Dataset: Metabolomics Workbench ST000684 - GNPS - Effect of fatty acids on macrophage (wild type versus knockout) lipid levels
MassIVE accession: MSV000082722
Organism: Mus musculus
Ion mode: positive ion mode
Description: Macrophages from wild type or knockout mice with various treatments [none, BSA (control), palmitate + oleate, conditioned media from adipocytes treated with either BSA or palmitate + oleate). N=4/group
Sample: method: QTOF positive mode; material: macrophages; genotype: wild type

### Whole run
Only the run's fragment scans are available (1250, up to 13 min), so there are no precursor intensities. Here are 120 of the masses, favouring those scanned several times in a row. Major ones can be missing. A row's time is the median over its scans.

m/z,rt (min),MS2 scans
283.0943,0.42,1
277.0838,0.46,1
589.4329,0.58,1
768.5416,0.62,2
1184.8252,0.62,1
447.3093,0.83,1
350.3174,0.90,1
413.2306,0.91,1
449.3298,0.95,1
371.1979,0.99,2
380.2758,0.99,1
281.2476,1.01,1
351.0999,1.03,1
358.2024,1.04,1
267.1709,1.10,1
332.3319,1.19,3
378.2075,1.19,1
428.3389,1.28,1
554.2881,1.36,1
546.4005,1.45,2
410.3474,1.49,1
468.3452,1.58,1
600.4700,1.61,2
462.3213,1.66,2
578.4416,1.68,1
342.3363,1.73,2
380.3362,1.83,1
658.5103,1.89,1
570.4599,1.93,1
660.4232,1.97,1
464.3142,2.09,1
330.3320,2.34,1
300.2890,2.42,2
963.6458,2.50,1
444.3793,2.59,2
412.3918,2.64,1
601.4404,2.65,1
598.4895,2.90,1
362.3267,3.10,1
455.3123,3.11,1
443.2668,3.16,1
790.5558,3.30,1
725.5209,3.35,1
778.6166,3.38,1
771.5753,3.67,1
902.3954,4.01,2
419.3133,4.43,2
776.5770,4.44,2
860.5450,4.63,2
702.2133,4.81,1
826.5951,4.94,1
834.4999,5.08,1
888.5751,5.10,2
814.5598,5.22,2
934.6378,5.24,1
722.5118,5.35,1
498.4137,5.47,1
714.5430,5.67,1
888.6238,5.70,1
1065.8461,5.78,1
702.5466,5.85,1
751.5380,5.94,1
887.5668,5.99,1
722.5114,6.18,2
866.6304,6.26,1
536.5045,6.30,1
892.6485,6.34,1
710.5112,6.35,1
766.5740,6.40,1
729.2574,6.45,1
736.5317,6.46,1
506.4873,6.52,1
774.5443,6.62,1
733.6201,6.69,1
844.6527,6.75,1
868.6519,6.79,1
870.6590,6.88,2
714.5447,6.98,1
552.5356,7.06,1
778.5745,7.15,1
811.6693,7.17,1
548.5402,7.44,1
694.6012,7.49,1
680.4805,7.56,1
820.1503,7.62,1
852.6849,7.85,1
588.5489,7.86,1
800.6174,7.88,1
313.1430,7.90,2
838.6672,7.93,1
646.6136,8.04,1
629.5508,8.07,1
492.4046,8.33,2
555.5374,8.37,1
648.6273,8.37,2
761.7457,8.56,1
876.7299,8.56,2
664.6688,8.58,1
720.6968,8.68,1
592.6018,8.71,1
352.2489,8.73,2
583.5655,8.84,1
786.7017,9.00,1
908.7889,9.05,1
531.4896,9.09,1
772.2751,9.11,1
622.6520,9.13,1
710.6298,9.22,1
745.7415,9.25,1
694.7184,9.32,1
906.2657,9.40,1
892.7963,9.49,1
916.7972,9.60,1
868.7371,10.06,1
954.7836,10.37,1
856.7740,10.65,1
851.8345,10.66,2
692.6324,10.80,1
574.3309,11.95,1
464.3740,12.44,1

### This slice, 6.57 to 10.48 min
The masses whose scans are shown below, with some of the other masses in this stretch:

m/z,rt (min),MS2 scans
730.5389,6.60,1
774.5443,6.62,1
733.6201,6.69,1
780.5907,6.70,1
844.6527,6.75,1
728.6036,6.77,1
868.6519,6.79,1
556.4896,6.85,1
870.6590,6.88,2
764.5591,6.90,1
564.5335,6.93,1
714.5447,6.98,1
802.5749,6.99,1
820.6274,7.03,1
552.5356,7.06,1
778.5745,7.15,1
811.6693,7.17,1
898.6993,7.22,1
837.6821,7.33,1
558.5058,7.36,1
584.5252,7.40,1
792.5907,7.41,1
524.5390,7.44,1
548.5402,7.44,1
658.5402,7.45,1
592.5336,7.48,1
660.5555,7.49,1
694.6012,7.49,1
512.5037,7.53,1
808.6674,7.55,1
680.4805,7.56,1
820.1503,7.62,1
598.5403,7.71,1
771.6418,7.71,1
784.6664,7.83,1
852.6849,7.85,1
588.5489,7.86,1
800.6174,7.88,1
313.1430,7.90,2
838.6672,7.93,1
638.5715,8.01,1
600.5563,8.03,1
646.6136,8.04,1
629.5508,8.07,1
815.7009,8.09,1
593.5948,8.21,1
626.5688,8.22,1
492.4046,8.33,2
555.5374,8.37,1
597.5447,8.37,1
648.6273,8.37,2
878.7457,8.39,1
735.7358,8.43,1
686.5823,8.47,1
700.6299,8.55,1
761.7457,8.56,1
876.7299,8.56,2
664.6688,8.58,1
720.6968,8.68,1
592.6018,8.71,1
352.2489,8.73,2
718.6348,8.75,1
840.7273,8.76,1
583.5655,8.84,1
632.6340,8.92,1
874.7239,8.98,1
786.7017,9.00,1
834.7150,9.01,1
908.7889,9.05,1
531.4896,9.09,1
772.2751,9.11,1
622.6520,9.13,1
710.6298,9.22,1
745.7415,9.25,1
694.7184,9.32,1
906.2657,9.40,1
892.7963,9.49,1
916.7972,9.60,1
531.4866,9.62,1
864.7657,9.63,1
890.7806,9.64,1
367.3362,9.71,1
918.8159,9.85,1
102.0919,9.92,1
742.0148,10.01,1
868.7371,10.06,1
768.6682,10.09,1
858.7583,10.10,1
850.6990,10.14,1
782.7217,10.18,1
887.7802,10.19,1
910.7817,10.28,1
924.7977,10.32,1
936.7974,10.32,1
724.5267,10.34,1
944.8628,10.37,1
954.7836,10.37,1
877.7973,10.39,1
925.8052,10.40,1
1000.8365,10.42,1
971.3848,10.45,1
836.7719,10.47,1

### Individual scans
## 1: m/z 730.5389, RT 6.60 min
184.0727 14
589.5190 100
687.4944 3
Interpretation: Composition C40H77NO8P+; not identified further. Class: Glycerophospholipids.
Fragment ions:
589.5190 C38H69O4+
184.0727 C5H15NO4P+

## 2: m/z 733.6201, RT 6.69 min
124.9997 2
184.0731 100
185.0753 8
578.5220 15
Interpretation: Lipid SM 36:0;O2 (C41H85N2O6P, [M+H]+); chains and positions are not fixed.
Fragment ions:
184.0731 C5H15NO4P+

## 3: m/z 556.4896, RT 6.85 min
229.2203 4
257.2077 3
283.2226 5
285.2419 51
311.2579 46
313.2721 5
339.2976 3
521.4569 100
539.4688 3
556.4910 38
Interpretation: Ion C33H66NO5+, likely [M+NH4]+ of C33H62O5; structure open. Class: Glycerolipids.
Fragment ions:
556.4910 C33H66NO5+ (precursor)
521.4569 C33H61O4+ (H2O + NH3 lost)
313.2721 C19H37O3+
311.2579 C19H35O3+
285.2419 C17H33O3+

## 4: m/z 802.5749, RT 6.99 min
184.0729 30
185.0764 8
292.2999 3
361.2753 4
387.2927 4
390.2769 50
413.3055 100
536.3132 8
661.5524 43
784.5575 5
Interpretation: Composition C47H81NO7P+; not identified further. Class: Glycerophospholipids.
Fragment ions:
536.3132 C29H47NO6P+
413.3055 C27H41O3+
184.0729 C5H15NO4P+

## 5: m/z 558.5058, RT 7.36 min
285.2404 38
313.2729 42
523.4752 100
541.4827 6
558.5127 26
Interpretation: Composition C33H68NO5+; not identified further.

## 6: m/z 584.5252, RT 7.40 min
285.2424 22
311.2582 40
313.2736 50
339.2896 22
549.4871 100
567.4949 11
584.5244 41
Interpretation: DG 32:1, C35H66O5, [M+NH4]+; diacylglycerol by its class-specific fragments.
Fragment ions:
584.5244 C35H70NO5+ (precursor)
567.4949 C35H67O5+ (NH3 lost)
549.4871 C35H65O4+ (H2O + NH3 lost)
339.2896 C21H39O3+
313.2736 C19H37O3+
311.2582 C19H35O3+
285.2424 C17H33O3+

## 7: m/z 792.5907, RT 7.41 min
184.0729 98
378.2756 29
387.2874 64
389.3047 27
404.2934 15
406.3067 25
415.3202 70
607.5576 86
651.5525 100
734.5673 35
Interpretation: [M+H]+ of PC O-38:6, C46H82NO7P (rule-based lipid annotation).
Fragment ions:
415.3202 C27H43O3+
406.3067 C21H45NO4P+
389.3047 C25H41O3+
387.2874 C25H39O3+
378.2756 C19H41NO4P+
184.0729 C5H15NO4P+

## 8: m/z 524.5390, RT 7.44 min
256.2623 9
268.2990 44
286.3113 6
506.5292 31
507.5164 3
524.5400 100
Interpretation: Ion C34H70NO2+, likely [M+H]+ of C34H69NO2; structure open.
Fragment ions:
524.5400 C34H70NO2+ (precursor)
506.5292 C34H68NO+ (H2O lost)
286.3113 C18H40NO+
268.2990 C18H38N+
256.2623 C16H34NO+

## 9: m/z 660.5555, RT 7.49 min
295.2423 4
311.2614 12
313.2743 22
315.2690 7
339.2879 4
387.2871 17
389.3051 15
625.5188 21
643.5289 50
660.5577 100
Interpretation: Composition C41H74NO5+; not identified further. Class: Glycerolipids.
Fragment ions:
660.5577 C41H74NO5+ (precursor)
643.5289 C41H71O5+ (NH3 lost)
625.5188 C41H69O4+ (H2O + NH3 lost)
389.3051 C25H41O3+
387.2871 C25H39O3+
339.2879 C21H39O3+
315.2690 C22H35O+
313.2743 C19H37O3+
311.2614 C22H33N+•
295.2423 C22H31+

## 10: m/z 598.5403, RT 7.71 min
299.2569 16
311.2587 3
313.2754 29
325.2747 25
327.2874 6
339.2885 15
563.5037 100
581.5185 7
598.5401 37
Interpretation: Composition C36H72NO5+; not identified further. Class: Glycerolipids.
Fragment ions:
598.5401 C36H72NO5+ (precursor)
563.5037 C36H67O4+ (H2O + NH3 lost)
339.2885 C21H39O3+
327.2874 C20H39O3+
325.2747 C20H37O3+
313.2754 C22H35N+•
299.2569 C18H35O3+

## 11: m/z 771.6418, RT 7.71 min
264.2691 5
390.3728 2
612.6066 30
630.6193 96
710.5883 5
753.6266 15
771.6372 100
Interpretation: Ion C44H88N2O6P+, likely [M+H]+ of C44H87N2O6P; structure open. Class: Organic phosphoric acids and derivatives.
Fragment ions:
771.6372 C44H88N2O6P+ (precursor)
753.6266 C44H86N2O5P+ (H2O lost)
630.6193 C42H80NO2+
612.6066 C42H78NO+
264.2691 C18H34N+

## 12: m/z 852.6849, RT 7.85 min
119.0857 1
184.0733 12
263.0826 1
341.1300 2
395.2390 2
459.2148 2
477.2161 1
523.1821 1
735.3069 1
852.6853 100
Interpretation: ether phosphatidylcholine; PC O-42:4; C50H94NO7P; [M+H]+. Sum composition; the individual chains are not resolved.
Fragment ions:
852.6853 C50H95NO7P+ (precursor)
263.0826 C14H16O3P+
184.0733 C5H15NO4P+
119.0857 C9H11+

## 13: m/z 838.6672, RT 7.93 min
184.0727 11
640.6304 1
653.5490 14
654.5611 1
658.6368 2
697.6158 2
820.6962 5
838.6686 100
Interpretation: Formula only (level 4): ion C49H93NO7P+; adduct uncertain.
Fragment ions:
838.6686 C49H93NO7P+ (precursor)
697.6158 C46H81O4+
654.5611 C39H77NO4P+
653.5490 C36H78O7P+
184.0727 C5H15NO4P+

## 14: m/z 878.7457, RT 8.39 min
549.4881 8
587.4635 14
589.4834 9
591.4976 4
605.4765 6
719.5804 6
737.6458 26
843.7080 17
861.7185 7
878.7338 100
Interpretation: Precursor loses NH3 to 861.7185, H2O + NH3 to 843.7080.

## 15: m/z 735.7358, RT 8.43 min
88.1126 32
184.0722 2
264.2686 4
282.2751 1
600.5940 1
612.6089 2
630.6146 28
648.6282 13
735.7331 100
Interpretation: Candidate ion formulas, none certain: C47H95N2O3+ 0.19. Fragments with one fitting formula: 88.1126 C5H14N+.

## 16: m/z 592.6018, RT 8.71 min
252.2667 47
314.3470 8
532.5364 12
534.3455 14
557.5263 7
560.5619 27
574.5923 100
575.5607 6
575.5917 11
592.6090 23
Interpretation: Best ion formula, uncertain: C39H78NO2+.
Fragment ions:
574.5923 C39H76NO+ (H2O lost)
252.2667 C17H34N+

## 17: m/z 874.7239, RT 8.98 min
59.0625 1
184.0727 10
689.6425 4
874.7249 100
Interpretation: Best ion formula, uncertain: C50H101NO8P+. Class: Glycerophospholipids.
Fragment ions:
874.7249 C50H101NO8P+ (precursor)
689.6425 C45H85O4+
184.0727 C5H15NO4P+

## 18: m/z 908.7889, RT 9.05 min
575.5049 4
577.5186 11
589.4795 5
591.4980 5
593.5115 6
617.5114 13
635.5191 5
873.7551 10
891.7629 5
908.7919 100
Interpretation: Precursor loses NH3 to 891.7629.

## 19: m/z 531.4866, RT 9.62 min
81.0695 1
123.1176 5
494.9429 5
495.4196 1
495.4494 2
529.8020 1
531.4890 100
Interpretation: Fragments with one fitting formula: 123.1176 C9H15+, 81.0695 C6H9+.

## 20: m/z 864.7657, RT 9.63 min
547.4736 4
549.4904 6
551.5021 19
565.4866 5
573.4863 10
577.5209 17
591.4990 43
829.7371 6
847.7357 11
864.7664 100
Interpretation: Best ion formula, uncertain: C53H102NO7+.
Fragment ions:
864.7664 C53H102NO7+ (precursor)
847.7357 C53H99O7+ (NH3 lost)
591.4990 C37H67O5+
577.5209 C37H69O4+
551.5021 C35H67O4+
547.4736 C35H63O4+

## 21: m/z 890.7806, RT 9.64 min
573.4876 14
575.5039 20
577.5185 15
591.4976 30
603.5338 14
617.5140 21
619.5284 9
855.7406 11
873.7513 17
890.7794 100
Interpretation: Best ion formula, uncertain: C55H104NO7+.
Fragment ions:
890.7794 C55H104NO7+ (precursor)
873.7513 C55H101O7+ (NH3 lost)
855.7406 C55H99O6+ (H2O + NH3 lost)
619.5284 C39H71O5+
617.5140 C39H69O5+
603.5338 C39H71O4+
591.4976 C37H67O5+
577.5185 C37H69O4+
575.5039 C37H67O4+
573.4876 C37H65O4+

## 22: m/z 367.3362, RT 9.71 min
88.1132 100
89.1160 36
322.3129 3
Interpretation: Best ion formula, uncertain: C27H43+. May be an in-source fragment. Much of the strong signal is not assigned to this ion.

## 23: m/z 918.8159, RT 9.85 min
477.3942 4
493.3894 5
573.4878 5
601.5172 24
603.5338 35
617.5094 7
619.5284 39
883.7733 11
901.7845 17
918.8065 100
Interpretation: Best ion formula, uncertain: C57H108NO7+.
Fragment ions:
918.8065 C57H108NO7+ (precursor)
901.7845 C57H105O7+ (NH3 lost)
883.7733 C57H103O6+ (H2O + NH3 lost)
619.5284 C39H71O5+
617.5094 C39H69O5+
603.5338 C39H71O4+
601.5172 C39H69O4+
573.4878 C37H65O4+
493.3894 C30H53O5+
477.3942 C30H53O4+

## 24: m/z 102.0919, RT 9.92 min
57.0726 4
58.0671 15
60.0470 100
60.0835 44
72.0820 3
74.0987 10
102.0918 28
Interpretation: Best ion formula, uncertain: C5H12NO+.

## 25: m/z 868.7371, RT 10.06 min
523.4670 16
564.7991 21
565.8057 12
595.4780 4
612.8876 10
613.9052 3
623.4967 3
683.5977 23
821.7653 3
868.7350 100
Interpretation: Composition C53H99NNaO6+; not identified further. This ion alone may not settle the call.

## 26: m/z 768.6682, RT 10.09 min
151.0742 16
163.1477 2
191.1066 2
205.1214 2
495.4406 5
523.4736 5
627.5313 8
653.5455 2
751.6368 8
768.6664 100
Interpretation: Best ion formula, uncertain: C53H86NO2+. Class: Prenol lipids.
Fragment ions:
768.6664 C53H86NO2+ (precursor)
751.6368 C53H83O2+ (NH3 lost)
523.4736 C36H61NO+•
495.4406 C34H57NO+•
205.1214 C13H17O2+
191.1066 C12H15O2+
163.1477 C12H19+
151.0742 C9H11O2+

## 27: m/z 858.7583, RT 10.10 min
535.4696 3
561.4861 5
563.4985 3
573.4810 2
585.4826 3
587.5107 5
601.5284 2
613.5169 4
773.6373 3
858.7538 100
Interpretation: Best ion formula, uncertain: C54H100NO6+. Class: Glycerolipids.
Fragment ions:
858.7538 C54H100NO6+ (precursor)
613.5169 C40H69O4+
561.4861 C36H65O4+
535.4696 C34H63O4+

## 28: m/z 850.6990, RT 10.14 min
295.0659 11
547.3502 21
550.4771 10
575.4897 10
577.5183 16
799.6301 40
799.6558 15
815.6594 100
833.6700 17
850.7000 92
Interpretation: Precursor loses NH3 to 833.6700, H2O + NH3 to 815.6594.

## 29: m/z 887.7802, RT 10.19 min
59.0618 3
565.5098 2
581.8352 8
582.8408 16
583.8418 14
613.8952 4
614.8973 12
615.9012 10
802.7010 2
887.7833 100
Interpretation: Composition C55H103N2O6+; not identified further. This ion alone may not settle the call.

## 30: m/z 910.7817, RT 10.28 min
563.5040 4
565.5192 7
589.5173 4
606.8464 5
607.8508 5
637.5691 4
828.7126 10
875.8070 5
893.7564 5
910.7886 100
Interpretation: Best ion formula, uncertain: C58H104NO6+.

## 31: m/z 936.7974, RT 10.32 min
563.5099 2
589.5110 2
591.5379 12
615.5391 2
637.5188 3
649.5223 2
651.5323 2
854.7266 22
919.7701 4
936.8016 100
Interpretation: Composition C60H106NO6+; not identified further. Class: Glycerolipids. This scan alone may not settle the call.
Fragment ions:
936.8016 C60H106NO6+ (precursor)
919.7701 C60H103O6+ (NH3 lost)
854.7266 C54H96NO6+ (C6H10 lost)
651.5323 C43H71O4+
637.5188 C42H69O4+
591.5379 C41H69NO+•

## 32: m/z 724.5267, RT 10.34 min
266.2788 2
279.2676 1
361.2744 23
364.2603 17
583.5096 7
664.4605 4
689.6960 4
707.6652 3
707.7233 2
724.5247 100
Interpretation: Probably PE O-36:5, C41H74NO7P, as [M+H]+. This scan alone may not settle the call.
Fragment ions:
724.5247 C41H75NO7P+ (precursor)
583.5096 C39H67O3+
364.2603 C18H39NO4P+
361.2744 C23H37O3+
279.2676 C19H35O+

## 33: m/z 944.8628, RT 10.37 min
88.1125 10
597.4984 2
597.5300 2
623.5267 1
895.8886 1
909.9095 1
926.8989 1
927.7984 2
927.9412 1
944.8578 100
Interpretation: Best ion formula, uncertain: C60H114NO6+.
Fragment ions:
944.8578 C60H114NO6+ (precursor)
623.5267 C38H71O6+

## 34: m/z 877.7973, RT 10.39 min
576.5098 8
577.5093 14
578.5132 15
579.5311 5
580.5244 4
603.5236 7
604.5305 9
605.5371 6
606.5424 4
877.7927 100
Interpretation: Best ion formula, uncertain: C54H105N2O6+. This ion alone may not settle the call.
Fragment ions:
877.7927 C54H105N2O6+ (precursor)
606.5424 C38H72NO4+
605.5371 C38H71NO4+•
604.5305 C38H70NO4+
603.5236 C38H69NO4+•
579.5311 C37H71O4+
578.5132 C36H68NO4+

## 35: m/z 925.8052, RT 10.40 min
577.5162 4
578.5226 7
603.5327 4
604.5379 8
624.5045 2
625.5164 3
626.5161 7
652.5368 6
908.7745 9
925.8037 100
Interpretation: Composition C59H106NO6+; not identified further. Class: Glycerolipids. What was isolated is the M+1 isotope of that ion.

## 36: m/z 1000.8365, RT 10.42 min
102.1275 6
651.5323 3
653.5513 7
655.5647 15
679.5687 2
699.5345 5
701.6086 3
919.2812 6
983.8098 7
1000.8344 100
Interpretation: Composition C65H110NO6+; not identified further. Class: Glycerolipids.
Fragment ions:
1000.8344 C65H110NO6+ (precursor)
983.8098 C65H107O6+ (NH3 lost)
701.6086 C45H81O5+
699.5345 C47H71O4+
655.5647 C43H75O4+
653.5513 C43H73O4+
651.5323 C43H71O4+

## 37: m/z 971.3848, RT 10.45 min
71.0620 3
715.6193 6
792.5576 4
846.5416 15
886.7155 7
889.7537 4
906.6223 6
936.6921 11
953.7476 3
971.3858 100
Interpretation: Not annotated.

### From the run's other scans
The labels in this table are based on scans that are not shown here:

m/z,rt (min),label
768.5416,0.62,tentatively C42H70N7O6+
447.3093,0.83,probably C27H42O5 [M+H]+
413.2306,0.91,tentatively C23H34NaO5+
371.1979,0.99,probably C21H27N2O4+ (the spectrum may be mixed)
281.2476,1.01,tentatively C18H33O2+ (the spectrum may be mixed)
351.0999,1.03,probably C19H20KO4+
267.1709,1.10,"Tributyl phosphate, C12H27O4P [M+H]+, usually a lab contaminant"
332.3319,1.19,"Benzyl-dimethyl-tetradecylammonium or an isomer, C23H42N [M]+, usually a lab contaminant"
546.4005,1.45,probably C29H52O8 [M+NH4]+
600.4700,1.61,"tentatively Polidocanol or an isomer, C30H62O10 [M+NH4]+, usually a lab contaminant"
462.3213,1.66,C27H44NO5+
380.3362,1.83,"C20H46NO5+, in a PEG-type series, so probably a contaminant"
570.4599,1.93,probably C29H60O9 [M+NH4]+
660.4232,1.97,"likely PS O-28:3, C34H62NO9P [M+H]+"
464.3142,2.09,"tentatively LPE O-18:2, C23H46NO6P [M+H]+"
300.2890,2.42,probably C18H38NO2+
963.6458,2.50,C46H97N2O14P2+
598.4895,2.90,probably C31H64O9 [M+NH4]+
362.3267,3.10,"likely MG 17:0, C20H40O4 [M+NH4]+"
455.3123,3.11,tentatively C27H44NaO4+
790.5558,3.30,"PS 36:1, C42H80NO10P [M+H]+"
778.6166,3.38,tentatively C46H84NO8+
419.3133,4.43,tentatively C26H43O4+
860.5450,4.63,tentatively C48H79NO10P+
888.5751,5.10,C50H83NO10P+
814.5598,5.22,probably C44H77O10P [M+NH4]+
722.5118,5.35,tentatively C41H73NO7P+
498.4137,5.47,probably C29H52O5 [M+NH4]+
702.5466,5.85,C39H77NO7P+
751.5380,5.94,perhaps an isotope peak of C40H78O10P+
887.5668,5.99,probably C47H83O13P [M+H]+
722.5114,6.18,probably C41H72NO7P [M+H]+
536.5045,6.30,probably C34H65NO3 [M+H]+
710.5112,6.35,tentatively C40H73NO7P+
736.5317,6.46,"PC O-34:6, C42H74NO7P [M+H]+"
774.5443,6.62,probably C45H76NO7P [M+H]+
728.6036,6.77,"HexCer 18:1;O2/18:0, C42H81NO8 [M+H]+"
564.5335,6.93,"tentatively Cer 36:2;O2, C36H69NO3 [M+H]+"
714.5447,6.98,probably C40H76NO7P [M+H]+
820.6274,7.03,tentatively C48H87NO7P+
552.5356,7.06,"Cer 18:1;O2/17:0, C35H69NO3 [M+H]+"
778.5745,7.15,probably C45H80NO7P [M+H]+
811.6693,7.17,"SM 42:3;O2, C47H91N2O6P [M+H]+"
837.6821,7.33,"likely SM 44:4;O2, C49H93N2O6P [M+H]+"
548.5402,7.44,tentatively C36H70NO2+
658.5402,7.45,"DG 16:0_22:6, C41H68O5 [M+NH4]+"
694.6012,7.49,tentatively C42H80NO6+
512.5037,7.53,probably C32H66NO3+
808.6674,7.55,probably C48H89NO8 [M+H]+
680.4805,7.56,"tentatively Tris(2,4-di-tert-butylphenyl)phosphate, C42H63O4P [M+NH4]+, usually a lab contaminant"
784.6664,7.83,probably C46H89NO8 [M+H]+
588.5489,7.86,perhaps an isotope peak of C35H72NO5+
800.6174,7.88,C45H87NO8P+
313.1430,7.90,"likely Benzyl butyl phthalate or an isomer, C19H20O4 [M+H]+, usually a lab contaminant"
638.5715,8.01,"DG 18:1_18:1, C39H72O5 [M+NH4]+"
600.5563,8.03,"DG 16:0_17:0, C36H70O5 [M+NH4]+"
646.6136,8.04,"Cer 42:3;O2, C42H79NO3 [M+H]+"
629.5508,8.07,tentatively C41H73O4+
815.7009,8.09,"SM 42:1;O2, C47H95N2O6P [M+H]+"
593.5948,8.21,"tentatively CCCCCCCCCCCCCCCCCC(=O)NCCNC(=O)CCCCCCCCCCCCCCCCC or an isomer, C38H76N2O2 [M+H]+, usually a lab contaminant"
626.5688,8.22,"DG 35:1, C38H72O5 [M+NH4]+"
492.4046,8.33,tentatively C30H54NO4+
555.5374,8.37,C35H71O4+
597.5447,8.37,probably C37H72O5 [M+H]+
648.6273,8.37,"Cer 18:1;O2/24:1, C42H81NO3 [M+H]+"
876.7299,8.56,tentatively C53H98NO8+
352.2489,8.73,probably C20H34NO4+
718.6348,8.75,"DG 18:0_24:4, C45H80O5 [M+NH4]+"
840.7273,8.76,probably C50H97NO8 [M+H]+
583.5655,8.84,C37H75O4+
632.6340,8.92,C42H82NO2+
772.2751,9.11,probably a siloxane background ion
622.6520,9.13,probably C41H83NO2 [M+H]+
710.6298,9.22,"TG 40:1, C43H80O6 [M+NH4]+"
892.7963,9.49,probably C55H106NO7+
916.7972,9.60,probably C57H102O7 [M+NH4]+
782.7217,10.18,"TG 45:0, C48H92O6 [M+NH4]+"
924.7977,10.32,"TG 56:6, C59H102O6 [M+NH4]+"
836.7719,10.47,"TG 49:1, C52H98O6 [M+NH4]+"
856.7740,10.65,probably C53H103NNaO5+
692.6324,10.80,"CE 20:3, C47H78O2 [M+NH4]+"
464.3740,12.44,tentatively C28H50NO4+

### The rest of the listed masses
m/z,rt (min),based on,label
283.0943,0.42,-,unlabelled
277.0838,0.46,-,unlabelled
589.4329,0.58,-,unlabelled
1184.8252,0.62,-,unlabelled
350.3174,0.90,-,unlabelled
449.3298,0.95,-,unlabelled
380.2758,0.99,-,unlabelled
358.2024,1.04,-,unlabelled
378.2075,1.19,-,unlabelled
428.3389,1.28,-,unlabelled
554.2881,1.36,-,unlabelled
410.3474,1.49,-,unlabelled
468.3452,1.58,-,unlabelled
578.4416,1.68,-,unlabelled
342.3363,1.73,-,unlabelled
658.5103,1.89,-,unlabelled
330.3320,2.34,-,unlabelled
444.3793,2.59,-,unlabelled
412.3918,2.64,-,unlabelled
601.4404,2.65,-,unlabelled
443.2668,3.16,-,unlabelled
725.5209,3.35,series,"likely an ethoxylated polymer, in a series 44.026 Da apart in neutral mass"
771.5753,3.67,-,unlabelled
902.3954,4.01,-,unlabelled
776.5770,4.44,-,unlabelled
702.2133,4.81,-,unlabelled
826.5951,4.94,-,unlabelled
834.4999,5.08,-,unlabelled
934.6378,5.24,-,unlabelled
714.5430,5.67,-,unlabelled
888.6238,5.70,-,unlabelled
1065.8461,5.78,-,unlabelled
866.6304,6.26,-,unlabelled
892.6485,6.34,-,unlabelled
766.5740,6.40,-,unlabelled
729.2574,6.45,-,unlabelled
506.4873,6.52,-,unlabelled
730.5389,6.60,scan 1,C40H77NO8P+
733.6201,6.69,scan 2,"SM 36:0;O2, C41H85N2O6P [M+H]+"
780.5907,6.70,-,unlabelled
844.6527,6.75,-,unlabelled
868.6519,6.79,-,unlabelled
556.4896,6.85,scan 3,probably C33H62O5 [M+NH4]+
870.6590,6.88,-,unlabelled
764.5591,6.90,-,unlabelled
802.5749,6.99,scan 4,C47H81NO7P+
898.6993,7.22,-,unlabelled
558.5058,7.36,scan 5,probably C33H68NO5+
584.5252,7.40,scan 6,"DG 32:1, C35H66O5 [M+NH4]+"
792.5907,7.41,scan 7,"PC O-38:6, C46H82NO7P [M+H]+"
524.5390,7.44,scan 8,probably C34H69NO2 [M+H]+
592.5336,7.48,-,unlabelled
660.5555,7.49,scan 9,C41H74NO5+
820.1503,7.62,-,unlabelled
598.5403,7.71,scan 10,C36H72NO5+
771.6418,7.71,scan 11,probably C44H87N2O6P [M+H]+
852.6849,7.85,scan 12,"PC O-42:4, C50H94NO7P [M+H]+"
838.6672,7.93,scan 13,C49H93NO7P+
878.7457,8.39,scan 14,unlabelled
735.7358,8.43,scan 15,unlabelled
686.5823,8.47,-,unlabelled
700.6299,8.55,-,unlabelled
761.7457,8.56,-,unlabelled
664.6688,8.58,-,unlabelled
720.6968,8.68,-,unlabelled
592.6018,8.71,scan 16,tentatively C39H78NO2+
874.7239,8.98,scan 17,tentatively C50H101NO8P+
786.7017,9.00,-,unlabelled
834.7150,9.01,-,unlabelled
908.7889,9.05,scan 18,unlabelled
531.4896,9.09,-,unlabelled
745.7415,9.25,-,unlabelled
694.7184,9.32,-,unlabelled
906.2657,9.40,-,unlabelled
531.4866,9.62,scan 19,unlabelled
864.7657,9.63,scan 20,tentatively C53H102NO7+
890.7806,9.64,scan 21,tentatively C55H104NO7+
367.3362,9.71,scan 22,tentatively C27H43+ (the spectrum may be mixed)
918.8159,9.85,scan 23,tentatively C57H108NO7+
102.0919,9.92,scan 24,tentatively C5H12NO+
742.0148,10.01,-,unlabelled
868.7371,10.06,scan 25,probably C53H99NNaO6+
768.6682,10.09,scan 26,tentatively C53H86NO2+
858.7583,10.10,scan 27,tentatively C54H100NO6+
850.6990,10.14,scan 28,unlabelled
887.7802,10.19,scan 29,probably C55H103N2O6+
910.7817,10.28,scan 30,tentatively C58H104NO6+
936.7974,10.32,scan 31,probably C60H106NO6+
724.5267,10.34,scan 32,"likely PE O-36:5, C41H74NO7P [M+H]+"
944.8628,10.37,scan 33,tentatively C60H114NO6+
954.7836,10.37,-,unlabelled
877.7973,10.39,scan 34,tentatively C54H105N2O6+
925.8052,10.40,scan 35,perhaps an isotope peak of C59H106NO6+
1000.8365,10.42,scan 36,C65H110NO6+
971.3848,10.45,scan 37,unlabelled
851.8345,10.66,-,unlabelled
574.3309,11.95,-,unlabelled